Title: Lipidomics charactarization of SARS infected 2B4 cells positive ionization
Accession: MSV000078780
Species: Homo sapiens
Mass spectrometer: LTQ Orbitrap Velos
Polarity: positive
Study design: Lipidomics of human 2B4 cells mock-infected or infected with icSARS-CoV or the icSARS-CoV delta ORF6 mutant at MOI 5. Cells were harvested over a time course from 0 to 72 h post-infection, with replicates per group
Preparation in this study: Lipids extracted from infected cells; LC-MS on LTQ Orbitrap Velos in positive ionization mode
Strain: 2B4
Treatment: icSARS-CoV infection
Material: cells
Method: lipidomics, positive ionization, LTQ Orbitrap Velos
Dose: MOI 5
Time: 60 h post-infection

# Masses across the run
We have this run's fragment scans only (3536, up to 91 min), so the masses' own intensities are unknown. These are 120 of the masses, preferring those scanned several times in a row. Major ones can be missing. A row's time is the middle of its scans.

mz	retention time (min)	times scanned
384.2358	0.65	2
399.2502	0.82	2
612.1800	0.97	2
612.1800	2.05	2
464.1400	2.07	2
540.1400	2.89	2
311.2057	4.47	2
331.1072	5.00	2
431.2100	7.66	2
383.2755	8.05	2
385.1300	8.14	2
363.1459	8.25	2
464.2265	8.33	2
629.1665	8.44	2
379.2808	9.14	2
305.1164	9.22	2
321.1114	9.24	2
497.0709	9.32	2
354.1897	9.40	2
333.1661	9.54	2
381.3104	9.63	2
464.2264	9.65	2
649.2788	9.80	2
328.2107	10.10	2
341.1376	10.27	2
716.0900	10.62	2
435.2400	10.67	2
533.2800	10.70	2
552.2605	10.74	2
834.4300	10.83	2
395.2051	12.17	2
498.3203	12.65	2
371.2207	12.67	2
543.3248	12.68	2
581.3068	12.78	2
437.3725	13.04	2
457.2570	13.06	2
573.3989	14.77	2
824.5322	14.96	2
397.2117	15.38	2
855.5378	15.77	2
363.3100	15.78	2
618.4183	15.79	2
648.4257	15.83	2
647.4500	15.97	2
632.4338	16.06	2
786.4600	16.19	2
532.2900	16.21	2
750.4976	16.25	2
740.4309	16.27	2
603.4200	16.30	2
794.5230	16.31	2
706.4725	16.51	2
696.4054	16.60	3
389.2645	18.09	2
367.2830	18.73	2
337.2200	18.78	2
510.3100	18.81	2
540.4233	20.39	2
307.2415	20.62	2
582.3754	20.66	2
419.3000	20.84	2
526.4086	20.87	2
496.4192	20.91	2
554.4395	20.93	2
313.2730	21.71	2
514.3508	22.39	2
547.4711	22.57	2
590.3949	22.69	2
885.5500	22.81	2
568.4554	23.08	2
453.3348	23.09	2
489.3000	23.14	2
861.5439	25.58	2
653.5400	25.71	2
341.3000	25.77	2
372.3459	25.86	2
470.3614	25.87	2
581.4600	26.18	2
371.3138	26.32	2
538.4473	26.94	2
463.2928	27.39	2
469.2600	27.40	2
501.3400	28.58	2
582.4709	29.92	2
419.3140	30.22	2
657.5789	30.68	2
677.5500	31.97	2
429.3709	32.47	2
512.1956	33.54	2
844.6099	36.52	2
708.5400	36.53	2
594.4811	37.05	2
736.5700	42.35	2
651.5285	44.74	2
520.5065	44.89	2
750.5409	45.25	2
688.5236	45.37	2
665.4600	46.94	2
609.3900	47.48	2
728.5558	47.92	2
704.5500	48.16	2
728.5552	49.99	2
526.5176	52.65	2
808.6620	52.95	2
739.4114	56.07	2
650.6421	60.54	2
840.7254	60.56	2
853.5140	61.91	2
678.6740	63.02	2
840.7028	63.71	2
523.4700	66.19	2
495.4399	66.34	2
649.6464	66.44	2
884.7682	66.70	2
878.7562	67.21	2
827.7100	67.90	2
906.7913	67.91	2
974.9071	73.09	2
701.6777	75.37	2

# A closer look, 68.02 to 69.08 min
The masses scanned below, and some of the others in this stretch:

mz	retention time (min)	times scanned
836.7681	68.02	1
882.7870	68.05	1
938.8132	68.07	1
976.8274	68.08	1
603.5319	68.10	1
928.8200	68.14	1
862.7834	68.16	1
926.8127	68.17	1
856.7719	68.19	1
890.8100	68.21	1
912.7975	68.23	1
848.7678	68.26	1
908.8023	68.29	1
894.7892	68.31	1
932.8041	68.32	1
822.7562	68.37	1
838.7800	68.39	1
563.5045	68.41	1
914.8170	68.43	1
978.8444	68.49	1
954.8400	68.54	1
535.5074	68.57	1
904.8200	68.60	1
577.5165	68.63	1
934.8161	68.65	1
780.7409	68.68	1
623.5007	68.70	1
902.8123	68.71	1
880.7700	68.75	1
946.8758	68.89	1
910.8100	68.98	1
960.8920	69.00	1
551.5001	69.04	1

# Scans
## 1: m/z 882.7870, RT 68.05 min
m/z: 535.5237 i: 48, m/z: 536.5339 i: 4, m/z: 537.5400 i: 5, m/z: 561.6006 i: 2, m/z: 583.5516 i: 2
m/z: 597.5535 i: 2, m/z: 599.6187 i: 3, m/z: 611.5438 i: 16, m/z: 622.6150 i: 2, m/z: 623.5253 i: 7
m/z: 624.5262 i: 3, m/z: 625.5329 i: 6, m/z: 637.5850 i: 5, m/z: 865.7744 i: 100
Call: Best ion formula, uncertain: C57H104NO5+. A better scan would help confirm this. Much of the strong signal is not assigned to this ion.

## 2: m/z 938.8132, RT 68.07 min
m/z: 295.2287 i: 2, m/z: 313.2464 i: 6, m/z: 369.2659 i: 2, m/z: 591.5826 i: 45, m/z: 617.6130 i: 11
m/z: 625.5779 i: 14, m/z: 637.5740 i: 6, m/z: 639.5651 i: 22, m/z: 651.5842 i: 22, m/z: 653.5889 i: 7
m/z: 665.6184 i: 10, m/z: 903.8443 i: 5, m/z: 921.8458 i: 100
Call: Ion formula C60H108NO6+; adduct and structure open. A better scan would help confirm this.

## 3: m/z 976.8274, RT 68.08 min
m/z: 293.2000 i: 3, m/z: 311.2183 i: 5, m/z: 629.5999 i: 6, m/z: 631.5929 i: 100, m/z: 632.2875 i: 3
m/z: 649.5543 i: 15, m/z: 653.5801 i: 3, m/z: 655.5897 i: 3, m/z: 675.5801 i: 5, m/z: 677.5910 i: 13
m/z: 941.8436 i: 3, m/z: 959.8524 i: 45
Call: Ion formula C63H110NO6+; adduct and structure open. A better scan would help confirm this.

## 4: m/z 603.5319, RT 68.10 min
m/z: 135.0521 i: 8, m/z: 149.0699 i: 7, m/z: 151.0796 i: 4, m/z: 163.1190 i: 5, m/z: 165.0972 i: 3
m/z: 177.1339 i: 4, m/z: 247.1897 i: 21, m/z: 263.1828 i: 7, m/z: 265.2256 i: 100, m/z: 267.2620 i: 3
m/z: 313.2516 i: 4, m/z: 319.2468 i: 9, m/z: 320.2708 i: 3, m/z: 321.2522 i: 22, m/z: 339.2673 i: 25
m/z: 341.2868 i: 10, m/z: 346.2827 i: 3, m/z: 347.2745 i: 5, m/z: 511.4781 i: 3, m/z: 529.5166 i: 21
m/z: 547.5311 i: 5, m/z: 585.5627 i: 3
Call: Best ion formula, uncertain: C39H71O4+.

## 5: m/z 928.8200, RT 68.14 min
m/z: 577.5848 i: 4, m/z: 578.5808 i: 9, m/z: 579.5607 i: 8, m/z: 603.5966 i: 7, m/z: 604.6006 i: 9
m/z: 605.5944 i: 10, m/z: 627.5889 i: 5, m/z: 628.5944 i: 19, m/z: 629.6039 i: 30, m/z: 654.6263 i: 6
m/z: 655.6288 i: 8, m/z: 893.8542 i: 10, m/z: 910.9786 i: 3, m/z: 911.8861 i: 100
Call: Best ion formula, uncertain: C59H108NO6+. The selected precursor is its M+2 isotope peak.

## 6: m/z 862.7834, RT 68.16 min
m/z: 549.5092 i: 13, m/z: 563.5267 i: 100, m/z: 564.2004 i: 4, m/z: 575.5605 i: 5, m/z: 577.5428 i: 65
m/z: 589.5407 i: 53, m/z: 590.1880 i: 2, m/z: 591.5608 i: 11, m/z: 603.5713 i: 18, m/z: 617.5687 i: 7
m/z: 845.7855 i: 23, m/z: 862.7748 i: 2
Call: Best ion formula, uncertain: C54H104NO6+.
Peak assignments: 862.7748: precursor; 845.7855: C54H103NO5+•; 617.5687: C37H77O6+; 603.5713: C40H75O3+; 589.5407: C35H73O6+

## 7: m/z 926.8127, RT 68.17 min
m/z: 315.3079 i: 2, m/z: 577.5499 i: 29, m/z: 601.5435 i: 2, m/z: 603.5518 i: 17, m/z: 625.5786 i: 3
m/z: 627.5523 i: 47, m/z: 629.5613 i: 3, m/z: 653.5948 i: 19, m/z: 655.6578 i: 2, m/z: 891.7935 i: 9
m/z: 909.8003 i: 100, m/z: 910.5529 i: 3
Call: Ion formula C59H108NO6+; adduct and structure open. A better scan would help confirm this.

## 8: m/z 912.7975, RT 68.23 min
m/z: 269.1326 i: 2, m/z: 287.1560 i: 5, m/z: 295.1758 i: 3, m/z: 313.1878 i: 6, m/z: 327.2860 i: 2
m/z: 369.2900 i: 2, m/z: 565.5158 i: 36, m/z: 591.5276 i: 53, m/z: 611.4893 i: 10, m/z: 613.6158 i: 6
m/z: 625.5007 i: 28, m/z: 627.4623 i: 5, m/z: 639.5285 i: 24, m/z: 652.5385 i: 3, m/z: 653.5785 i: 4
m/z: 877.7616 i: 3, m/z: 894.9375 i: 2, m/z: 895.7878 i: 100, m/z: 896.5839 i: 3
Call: Ion formula C58H106NO6+; adduct and structure open.

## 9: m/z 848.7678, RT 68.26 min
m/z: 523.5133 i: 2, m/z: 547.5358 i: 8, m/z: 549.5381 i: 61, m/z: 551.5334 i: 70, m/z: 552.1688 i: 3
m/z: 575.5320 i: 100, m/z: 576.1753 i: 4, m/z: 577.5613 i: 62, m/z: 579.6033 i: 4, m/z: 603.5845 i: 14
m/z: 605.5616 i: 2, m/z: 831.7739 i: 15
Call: Best ion formula, uncertain: C53H102NO6+.

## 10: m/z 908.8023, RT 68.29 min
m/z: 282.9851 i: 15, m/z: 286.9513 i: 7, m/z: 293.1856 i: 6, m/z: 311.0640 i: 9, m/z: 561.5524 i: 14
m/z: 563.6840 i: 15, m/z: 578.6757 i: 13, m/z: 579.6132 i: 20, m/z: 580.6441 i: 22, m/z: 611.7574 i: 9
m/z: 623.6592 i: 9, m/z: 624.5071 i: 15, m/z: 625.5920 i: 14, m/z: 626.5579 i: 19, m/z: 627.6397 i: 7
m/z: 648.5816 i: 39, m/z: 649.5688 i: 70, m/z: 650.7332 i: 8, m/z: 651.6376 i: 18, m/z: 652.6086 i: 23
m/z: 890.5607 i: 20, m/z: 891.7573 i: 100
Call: Best ion formula, uncertain: C59H106NO5+. A better scan would help confirm this.

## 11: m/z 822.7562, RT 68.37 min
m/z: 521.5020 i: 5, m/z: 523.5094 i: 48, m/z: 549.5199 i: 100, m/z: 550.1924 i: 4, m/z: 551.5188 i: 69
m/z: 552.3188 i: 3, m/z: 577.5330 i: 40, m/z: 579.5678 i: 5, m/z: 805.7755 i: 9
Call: C51H100NO6+; most likely C51H96O6 as [M+NH4]+. No structure assigned. Likely class: Glycerolipids.
Peak assignments: 579.5678: C38H75O3+; 549.5199: C36H69O3+; 523.5094: C34H67O3+

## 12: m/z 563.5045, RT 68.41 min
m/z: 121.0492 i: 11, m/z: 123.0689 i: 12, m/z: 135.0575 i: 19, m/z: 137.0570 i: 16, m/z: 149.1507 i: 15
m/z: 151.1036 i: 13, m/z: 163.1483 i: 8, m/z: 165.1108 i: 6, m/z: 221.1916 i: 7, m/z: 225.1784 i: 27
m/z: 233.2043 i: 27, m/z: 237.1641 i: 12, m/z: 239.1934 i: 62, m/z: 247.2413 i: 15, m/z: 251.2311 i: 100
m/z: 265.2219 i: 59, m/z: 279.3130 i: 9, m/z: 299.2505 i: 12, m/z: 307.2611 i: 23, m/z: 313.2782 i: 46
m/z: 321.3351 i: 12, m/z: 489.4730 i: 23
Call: Best ion formula, uncertain: C36H67O4+. A better scan would help confirm this.

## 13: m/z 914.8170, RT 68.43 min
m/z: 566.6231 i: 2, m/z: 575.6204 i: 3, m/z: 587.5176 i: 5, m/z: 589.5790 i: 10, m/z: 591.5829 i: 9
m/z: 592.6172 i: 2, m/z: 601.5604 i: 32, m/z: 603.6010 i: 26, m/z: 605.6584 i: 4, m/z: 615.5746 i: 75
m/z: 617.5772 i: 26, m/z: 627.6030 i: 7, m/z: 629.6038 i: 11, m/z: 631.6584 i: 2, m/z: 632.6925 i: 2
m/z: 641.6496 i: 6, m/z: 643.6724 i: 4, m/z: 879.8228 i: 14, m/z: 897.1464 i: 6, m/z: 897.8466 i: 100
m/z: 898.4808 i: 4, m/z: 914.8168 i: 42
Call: Best ion formula, uncertain: C58H108NO6+. A better scan would help confirm this.

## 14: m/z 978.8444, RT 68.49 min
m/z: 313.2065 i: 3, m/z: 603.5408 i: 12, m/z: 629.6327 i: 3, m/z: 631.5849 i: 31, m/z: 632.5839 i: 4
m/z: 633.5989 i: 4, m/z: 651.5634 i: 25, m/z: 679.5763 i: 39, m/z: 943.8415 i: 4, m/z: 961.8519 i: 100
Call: Best ion formula, uncertain: C63H112NO6+.

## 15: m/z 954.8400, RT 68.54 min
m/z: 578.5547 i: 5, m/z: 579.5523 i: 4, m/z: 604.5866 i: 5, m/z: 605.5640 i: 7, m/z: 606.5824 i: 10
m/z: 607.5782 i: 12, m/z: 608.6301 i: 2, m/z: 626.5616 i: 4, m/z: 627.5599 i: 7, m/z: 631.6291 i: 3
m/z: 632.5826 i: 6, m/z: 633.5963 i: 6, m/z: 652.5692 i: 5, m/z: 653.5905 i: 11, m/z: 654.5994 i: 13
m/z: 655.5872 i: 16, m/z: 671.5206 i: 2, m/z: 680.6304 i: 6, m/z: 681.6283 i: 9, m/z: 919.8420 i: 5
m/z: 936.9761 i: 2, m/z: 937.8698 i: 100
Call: Best ion formula, uncertain: C61H112NO6+. A better scan would help confirm this. Much of the strong signal is not assigned to this ion.

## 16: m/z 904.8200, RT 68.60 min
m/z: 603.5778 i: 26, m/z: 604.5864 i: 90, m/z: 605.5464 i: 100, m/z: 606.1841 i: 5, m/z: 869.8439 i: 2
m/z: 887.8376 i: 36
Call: Ion formula C57H108NO6+; adduct and structure open. The selected precursor is its M+2 isotope peak.

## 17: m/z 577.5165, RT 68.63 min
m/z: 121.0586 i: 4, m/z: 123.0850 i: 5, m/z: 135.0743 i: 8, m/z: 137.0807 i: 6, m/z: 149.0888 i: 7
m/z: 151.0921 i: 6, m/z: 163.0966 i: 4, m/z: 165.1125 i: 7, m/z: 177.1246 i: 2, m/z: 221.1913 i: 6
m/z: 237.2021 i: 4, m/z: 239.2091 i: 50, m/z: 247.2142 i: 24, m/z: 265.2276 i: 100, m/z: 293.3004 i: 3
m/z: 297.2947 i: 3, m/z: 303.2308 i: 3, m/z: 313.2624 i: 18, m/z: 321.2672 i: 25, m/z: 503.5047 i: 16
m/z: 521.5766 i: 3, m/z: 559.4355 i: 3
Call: Ion formula C37H69O4+; adduct and structure open. A better scan would help confirm this. Much of the strong signal is not assigned to this ion.

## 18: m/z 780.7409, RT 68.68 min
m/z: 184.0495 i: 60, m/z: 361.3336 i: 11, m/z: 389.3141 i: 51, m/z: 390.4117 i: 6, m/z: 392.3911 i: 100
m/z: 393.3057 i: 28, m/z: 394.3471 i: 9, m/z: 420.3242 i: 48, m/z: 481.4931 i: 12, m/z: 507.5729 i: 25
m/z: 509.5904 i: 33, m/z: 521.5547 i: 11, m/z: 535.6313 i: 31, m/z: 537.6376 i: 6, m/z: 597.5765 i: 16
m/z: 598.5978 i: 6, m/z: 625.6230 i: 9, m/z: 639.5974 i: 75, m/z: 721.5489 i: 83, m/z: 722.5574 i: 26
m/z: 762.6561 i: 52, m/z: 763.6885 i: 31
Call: Best ion formula, uncertain: C49H98NO5+.

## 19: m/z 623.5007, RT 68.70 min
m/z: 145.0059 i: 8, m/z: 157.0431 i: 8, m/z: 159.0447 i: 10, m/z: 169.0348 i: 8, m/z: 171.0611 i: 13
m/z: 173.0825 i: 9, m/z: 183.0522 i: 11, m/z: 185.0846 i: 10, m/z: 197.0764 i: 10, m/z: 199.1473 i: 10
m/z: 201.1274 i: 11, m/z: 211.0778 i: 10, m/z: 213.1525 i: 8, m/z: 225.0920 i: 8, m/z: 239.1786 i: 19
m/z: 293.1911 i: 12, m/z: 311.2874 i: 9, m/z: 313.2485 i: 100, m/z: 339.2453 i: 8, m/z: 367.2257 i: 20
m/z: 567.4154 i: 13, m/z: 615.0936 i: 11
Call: Ion formula C41H67O4+; adduct and structure open. A better scan would help confirm this. Much of the strong signal is not assigned to this ion.

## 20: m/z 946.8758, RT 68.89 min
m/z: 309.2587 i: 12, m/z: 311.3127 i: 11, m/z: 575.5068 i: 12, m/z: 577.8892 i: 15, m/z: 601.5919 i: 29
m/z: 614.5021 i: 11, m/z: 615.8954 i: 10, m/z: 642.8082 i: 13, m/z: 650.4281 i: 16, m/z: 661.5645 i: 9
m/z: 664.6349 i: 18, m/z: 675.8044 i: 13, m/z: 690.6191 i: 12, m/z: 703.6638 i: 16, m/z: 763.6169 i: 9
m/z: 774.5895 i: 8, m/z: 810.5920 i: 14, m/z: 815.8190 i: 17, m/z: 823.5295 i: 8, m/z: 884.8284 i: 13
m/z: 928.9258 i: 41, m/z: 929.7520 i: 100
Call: Best ion formula, uncertain: C60H116NO6+.

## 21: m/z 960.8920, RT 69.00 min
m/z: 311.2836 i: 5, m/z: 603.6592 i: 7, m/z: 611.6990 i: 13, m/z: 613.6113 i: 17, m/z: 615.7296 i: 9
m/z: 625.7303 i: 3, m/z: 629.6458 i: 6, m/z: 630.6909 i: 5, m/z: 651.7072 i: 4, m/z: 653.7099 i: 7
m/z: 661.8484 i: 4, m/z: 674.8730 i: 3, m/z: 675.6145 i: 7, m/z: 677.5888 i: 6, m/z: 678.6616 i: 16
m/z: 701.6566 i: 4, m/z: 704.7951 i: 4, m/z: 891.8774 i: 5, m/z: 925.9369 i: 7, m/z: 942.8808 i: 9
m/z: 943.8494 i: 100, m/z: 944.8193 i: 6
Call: Ion formula C61H118NO6+; adduct and structure open.

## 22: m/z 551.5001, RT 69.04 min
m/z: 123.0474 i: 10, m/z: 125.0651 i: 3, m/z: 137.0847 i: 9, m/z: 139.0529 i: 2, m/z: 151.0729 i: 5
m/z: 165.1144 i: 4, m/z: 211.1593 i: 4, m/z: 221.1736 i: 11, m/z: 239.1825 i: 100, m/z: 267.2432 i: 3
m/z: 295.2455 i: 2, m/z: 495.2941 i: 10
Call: Ion formula C35H67O4+; adduct and structure open. A better scan would help confirm this.

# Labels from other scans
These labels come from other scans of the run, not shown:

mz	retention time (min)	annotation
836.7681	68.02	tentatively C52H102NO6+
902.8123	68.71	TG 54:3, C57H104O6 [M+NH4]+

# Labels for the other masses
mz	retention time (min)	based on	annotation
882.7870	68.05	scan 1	tentatively C57H104NO5+ (the spectrum may be mixed)
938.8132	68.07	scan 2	probably C60H108NO6+
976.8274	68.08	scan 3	probably C63H110NO6+
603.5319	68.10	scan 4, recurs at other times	tentatively C39H71O4+ (perhaps background, or a peak's tail)
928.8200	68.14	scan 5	perhaps an isotope peak of C59H108NO6+
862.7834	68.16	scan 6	tentatively C54H104NO6+
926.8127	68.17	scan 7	probably C59H108NO6+
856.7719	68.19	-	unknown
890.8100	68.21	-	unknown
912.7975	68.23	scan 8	probably C58H106NO6+
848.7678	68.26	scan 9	tentatively C53H102NO6+
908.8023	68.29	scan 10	tentatively C59H106NO5+
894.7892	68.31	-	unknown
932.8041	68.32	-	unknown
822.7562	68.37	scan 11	probably C51H96O6 [M+NH4]+
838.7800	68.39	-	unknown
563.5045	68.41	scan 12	tentatively C36H67O4+
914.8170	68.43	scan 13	tentatively C58H108NO6+
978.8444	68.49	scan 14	tentatively C63H112NO6+
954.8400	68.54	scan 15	tentatively C61H112NO6+ (the spectrum may be mixed)
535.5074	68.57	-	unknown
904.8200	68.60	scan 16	perhaps an isotope peak of C57H108NO6+
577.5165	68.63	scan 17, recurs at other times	probably C37H69O4+ (the spectrum may be mixed) (perhaps background, or a peak's tail)
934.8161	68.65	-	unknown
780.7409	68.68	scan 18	tentatively C49H98NO5+
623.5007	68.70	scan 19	probably C41H67O4+ (the spectrum may be mixed)
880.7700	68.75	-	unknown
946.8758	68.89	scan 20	tentatively C60H116NO6+
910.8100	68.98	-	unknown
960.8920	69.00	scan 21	probably C61H118NO6+
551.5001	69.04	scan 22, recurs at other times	probably C35H67O4+ (perhaps background, or a peak's tail)